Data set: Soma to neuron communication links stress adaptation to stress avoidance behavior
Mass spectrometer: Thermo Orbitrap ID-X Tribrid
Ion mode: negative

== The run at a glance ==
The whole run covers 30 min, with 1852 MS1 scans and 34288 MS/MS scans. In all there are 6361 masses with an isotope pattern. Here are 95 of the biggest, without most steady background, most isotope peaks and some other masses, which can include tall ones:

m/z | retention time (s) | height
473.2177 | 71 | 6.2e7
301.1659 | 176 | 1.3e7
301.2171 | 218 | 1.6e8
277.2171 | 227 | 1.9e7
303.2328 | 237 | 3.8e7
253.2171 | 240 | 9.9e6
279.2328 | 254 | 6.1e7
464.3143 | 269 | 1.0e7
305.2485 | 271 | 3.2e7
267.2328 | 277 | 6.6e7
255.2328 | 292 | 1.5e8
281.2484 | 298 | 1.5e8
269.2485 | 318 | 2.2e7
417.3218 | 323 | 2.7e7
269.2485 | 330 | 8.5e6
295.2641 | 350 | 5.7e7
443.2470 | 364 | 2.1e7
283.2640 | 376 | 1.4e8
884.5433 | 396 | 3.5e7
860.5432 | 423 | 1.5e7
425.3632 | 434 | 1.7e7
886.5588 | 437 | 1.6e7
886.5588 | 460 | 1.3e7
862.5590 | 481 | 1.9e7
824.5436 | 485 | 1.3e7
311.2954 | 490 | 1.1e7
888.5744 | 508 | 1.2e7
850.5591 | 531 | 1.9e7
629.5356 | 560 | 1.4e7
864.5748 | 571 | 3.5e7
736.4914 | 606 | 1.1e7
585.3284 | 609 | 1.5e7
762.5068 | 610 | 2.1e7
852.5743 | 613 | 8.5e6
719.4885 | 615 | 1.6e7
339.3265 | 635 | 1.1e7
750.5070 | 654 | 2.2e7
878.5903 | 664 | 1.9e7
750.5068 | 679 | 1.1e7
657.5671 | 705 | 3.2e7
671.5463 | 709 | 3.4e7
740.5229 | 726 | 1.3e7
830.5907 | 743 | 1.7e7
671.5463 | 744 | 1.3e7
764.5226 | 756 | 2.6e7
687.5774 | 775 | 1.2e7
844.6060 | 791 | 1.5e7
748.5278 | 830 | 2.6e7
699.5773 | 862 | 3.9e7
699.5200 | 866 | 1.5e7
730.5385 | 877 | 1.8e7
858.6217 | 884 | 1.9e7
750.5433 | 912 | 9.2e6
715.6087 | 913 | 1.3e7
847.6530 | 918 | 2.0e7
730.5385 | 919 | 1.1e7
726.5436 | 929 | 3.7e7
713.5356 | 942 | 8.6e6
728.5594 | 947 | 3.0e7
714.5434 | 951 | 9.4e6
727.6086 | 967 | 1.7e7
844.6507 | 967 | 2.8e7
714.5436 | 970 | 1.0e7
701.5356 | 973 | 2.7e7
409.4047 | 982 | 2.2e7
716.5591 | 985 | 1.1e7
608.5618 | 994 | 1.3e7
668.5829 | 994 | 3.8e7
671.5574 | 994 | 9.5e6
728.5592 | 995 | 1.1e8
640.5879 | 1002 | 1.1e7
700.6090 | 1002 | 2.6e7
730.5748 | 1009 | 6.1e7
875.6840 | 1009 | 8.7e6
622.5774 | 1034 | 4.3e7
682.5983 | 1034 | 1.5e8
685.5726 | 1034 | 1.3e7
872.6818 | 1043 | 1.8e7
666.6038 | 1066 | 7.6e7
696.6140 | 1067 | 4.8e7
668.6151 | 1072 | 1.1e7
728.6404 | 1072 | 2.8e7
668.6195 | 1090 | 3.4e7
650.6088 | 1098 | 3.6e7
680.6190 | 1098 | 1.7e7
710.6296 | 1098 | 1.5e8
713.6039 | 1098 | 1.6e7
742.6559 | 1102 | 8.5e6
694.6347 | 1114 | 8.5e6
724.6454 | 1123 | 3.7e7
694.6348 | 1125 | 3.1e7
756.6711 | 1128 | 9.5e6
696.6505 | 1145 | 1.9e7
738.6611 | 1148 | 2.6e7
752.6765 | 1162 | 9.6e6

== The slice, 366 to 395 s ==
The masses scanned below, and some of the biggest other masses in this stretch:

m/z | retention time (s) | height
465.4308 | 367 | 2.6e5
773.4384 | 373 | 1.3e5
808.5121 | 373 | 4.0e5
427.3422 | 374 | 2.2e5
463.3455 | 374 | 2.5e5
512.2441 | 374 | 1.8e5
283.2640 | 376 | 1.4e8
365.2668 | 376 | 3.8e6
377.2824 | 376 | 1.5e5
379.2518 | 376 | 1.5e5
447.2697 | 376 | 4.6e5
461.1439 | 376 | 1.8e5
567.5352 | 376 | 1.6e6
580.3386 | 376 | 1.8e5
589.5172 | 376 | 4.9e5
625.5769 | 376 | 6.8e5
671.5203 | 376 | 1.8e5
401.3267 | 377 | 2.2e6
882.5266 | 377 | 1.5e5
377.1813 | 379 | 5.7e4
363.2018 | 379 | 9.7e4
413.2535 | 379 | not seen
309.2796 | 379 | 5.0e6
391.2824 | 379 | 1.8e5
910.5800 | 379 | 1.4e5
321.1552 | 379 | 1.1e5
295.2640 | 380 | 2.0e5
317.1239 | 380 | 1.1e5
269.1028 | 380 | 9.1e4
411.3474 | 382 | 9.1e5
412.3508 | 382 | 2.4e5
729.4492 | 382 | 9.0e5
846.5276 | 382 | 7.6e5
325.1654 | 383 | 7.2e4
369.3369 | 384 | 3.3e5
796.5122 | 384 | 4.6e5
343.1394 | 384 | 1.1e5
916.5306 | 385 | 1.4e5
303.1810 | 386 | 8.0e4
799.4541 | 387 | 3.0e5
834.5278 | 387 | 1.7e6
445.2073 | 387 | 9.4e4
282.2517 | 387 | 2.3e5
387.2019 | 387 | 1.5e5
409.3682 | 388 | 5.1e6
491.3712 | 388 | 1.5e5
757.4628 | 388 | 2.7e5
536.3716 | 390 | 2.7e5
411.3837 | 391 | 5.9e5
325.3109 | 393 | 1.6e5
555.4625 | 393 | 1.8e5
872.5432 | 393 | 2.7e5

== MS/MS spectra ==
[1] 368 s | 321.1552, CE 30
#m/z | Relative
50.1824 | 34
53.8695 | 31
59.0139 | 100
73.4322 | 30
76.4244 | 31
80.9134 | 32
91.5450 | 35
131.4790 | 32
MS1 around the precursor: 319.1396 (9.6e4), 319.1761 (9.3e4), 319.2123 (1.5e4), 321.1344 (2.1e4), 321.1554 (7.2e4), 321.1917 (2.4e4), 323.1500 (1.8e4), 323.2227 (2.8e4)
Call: The ion is C14H25O8-. A better scan would help confirm this. Some main peaks are unassigned, so the spectrum may be mixed.

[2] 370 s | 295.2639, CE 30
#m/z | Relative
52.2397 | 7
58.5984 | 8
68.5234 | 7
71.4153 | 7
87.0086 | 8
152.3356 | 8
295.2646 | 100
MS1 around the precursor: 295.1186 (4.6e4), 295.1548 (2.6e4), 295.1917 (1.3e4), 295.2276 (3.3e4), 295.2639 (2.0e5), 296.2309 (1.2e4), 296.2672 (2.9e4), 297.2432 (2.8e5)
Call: Ion formula probably C19H35O2-. A better scan would help confirm this.

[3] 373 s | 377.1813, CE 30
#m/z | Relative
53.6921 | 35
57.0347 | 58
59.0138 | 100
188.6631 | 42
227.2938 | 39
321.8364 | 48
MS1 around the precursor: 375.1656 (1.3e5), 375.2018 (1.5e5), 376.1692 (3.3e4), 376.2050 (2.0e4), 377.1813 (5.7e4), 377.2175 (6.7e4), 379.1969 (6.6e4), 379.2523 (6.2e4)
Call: Ion formula probably C17H29O9-. Some main peaks are unassigned, so the spectrum may be mixed. The spectrum may be mixed.

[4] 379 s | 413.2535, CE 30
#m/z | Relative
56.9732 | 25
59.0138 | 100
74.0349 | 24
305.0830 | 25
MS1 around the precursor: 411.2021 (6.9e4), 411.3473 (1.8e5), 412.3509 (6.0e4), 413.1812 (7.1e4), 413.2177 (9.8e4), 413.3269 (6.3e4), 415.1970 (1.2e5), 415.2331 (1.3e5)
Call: Likely formula C22H38O7 ([M-H]-, ion C22H37O7-). Confidence 0.74.
Assigned peaks:
  59.0138 = C2H3O2-

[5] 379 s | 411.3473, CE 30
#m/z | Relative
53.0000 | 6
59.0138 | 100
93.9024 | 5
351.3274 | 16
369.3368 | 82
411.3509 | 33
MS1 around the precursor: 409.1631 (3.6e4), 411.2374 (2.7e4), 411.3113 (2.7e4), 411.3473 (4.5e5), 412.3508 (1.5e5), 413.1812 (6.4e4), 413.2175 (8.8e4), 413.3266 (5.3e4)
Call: The ion is C25H47O4-. Confidence 1.00.
Assigned peaks:
  411.3509 = precursor
  369.3368 = C23H45O3- (C2H2O lost)
  351.3274 = C23H43O2- (C2H4O2 lost)
  59.0138 = C2H3O2-

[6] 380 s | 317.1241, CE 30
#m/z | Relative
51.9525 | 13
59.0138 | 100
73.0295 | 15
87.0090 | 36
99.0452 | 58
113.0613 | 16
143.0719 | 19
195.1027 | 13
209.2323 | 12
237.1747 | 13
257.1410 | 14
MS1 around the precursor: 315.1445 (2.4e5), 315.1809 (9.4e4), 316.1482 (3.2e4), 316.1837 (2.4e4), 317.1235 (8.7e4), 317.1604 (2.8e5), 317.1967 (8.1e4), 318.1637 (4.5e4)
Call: The ion is C14H21O8-. Confidence 0.94.
Assigned peaks:
  195.1027 = C11H15O3-
  143.0719 = C7H11O3-
  113.0613 = C6H9O2-
  99.0452 = C5H7O2-
  87.0090 = C3H3O3-
  73.0295 = C3H5O2-
  59.0138 = C2H3O2-

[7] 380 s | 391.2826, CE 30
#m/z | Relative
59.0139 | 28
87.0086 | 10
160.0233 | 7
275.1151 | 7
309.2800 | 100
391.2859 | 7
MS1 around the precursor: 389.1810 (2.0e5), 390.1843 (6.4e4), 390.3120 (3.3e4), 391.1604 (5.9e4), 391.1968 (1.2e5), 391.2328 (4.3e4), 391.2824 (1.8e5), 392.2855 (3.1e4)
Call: Ion formula probably C24H39O4-. Confidence 0.75. The spectrum may be mixed.
Assigned peaks:
  391.2859 = precursor
  309.2800 = C20H37O2- (C4H2O2 lost)
  87.0086 = C3H3O3-
  59.0139 = C2H3O2-

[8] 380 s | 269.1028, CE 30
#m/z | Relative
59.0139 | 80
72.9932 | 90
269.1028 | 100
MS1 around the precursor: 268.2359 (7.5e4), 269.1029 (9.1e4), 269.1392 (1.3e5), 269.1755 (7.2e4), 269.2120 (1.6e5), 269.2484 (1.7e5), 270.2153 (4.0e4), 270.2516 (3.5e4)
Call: Ion formula probably C13H17O6-. Confidence 0.62. The spectrum may be mixed.
Assigned peaks:
  269.1028 = precursor
  72.9932 = C2HO3-
  59.0139 = C2H3O2-

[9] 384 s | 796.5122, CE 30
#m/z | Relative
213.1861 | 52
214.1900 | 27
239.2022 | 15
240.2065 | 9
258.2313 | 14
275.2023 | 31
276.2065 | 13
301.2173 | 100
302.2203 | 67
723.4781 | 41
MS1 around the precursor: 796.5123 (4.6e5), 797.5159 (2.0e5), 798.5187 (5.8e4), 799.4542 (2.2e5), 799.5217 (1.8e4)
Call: Likely formula C42H74NO8P ([M+HCOO]-, ion C43H75NO10P-). Confidence 0.85. Class: Glycerophospholipids.
Assigned peaks:
  301.2173 = C20H29O2-
  275.2023 = C18H27O2-
  239.2022 = C15H27O2-
  213.1861 = C13H25O2-

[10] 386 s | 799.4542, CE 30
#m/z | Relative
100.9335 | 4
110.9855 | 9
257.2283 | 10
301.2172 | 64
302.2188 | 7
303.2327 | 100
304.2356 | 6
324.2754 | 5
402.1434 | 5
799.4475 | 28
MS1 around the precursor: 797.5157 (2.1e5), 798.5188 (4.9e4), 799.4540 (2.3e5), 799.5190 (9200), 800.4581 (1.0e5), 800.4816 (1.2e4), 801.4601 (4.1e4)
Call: Likely formula C45H69O10P ([M-H]-, ion C45H68O10P-). Confidence 0.70. Class: Glycerophospholipids.
Assigned peaks:
  799.4475 = precursor
  303.2327 = C20H31O2-
  301.2172 = C20H29O2-
  257.2283 = C19H29-
  110.9855 = CH4O4P-

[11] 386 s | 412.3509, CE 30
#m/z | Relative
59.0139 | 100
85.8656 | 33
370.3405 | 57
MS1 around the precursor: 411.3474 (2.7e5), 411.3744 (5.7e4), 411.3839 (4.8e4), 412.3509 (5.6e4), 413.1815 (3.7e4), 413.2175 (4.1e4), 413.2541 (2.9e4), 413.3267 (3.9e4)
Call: The ion is C25H47O4-. What was isolated is the M+1 isotope of that ion. Confidence 0.94.

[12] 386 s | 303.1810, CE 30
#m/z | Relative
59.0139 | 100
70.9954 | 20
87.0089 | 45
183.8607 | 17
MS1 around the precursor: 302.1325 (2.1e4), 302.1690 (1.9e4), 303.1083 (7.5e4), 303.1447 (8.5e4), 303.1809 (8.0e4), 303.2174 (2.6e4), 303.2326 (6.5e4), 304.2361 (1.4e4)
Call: The ion is C15H27O6-. Confidence 0.95.
Assigned peaks:
  87.0089 = C3H3O3-
  59.0139 = C2H3O2-

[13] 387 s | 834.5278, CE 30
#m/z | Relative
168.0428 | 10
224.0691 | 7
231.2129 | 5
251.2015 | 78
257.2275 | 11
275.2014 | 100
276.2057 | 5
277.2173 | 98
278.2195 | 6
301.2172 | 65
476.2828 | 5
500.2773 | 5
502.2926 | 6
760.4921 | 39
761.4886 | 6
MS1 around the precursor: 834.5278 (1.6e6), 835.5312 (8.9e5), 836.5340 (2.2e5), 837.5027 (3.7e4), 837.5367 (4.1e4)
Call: Level 3: PC 36:7 | C44H74NO8P | [M+CH3COO]-.
Assigned peaks:
  760.4921 = C43H71NO8P- (C3H6O2 lost)
  502.2926 = C25H45NO7P-
  500.2773 = C25H43NO7P-
  301.2172 = C20H29O2-
  277.2173 = C18H29O2-
  275.2014 = C18H27O2-
  257.2275 = C19H29-
  251.2015 = C16H27O2-
  224.0691 = C7H15NO5P-
  168.0428 = C4H11NO4P-

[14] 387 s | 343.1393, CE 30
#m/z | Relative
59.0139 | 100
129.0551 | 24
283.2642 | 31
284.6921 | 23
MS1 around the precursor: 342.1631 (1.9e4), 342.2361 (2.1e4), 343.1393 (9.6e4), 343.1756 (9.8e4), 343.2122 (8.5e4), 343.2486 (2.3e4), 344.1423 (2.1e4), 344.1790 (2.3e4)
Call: The ion is C16H23O8-. Confidence 0.91.
Assigned peaks:
  129.0551 = C6H9O3-
  59.0139 = C2H3O2-

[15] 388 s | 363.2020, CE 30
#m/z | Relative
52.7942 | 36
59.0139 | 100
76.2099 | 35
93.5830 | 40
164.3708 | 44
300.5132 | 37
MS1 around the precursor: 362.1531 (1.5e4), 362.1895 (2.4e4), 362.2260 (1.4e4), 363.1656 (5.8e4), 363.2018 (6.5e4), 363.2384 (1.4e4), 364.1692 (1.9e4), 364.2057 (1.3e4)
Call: The ion is C17H31O8-. A better scan would help confirm this. Some main peaks are unassigned, so the spectrum may be mixed. The spectrum may be mixed.

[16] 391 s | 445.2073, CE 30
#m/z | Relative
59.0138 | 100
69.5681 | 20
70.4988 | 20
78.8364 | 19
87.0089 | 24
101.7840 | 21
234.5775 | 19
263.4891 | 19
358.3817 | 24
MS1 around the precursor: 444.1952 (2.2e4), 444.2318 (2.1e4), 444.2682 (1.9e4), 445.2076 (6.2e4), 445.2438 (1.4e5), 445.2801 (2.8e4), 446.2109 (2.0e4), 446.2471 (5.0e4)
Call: The ion is C21H33O10-. A better scan would help confirm this. Some main peaks are unassigned, so the spectrum may be mixed. The spectrum may be mixed.

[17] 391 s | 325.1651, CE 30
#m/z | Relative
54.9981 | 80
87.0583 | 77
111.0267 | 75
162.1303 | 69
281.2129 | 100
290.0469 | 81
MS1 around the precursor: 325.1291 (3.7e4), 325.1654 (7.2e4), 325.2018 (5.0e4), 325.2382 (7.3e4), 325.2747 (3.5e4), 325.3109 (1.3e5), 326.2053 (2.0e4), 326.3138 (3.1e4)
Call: Ion formula probably C17H25O6-. Another ion of the same compound would help confirm this. The spectrum may be mixed.

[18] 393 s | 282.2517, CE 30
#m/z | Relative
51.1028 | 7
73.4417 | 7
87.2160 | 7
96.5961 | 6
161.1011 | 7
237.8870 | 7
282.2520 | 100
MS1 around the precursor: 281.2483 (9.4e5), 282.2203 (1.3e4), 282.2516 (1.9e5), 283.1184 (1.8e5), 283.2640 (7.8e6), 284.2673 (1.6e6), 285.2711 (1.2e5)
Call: Ion formula probably C18H33O2-. What was isolated is the M+1 isotope of that ion.

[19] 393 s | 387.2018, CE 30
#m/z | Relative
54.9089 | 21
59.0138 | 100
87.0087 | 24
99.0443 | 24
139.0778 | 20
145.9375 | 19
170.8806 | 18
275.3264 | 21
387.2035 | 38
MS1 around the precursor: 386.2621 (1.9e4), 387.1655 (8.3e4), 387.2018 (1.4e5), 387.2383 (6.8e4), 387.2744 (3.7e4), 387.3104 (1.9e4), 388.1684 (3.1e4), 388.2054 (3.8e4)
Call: The ion is C19H31O8-. A better scan would help confirm this. Confidence 0.96. The spectrum may be mixed.
Assigned peaks:
  387.2035 = precursor
  99.0443 = C5H7O2-
  87.0087 = C3H3O3-
  59.0138 = C2H3O2-

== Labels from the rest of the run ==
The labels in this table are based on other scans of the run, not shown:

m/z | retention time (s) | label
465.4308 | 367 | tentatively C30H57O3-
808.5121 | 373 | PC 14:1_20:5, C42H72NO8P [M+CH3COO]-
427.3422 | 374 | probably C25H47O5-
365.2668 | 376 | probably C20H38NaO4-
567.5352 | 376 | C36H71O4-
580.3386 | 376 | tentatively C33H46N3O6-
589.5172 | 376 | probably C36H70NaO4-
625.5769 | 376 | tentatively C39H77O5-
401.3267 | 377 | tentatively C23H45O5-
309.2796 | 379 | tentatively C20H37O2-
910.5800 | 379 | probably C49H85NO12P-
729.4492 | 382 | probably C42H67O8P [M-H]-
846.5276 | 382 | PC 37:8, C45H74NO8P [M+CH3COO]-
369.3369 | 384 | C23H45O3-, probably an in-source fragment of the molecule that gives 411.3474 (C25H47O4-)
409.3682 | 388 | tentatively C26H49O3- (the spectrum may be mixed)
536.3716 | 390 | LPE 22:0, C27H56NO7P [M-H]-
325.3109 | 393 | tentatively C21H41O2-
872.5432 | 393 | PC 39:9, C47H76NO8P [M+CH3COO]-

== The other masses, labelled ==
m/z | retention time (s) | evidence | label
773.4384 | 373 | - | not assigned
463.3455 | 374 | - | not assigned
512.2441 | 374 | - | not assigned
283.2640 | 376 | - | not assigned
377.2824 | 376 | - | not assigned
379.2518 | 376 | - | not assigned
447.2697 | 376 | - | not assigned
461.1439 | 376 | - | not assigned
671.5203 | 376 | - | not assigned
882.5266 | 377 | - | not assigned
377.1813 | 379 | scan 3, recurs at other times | tentatively C17H29O9- (the spectrum may be mixed) (perhaps background, or a peak's tail)
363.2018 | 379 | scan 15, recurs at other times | probably C17H31O8- (the spectrum may be mixed) (perhaps background, or a peak's tail)
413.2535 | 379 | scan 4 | probably C22H38O7 [M-H]- (not in the survey scan, so doubtful)
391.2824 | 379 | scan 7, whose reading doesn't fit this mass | not assigned
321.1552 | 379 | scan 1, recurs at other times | probably C14H25O8- (the spectrum may be mixed) (perhaps background, or a peak's tail)
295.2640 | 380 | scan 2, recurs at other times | tentatively C19H35O2- (perhaps background, or a peak's tail)
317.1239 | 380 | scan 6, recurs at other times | C14H21O8- (perhaps background, or a peak's tail)
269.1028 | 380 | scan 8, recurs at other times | tentatively C13H17O6- (the spectrum may be mixed) (perhaps background, or a peak's tail)
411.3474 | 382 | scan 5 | C25H47O4-
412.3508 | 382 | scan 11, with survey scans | probably an isotope peak of 411.3474
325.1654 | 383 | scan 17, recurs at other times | tentatively C17H25O6- (the spectrum may be mixed) (perhaps background, or a peak's tail)
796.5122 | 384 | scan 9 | probably C42H74NO8P [M+HCOO]-
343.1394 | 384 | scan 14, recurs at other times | C16H23O8- (perhaps background, or a peak's tail)
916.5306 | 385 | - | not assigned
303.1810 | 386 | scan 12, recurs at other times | C15H27O6- (perhaps background, or a peak's tail)
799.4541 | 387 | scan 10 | probably C45H69O10P [M-H]-
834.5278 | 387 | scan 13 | PC 36:7, C44H74NO8P [M+CH3COO]-
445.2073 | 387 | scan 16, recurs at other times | probably C21H33O10- (the spectrum may be mixed) (perhaps background, or a peak's tail)
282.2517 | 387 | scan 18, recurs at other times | perhaps an isotope peak of C18H33O2- (perhaps background, or a peak's tail)
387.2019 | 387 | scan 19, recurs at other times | probably C19H31O8- (the spectrum may be mixed) (perhaps background, or a peak's tail)
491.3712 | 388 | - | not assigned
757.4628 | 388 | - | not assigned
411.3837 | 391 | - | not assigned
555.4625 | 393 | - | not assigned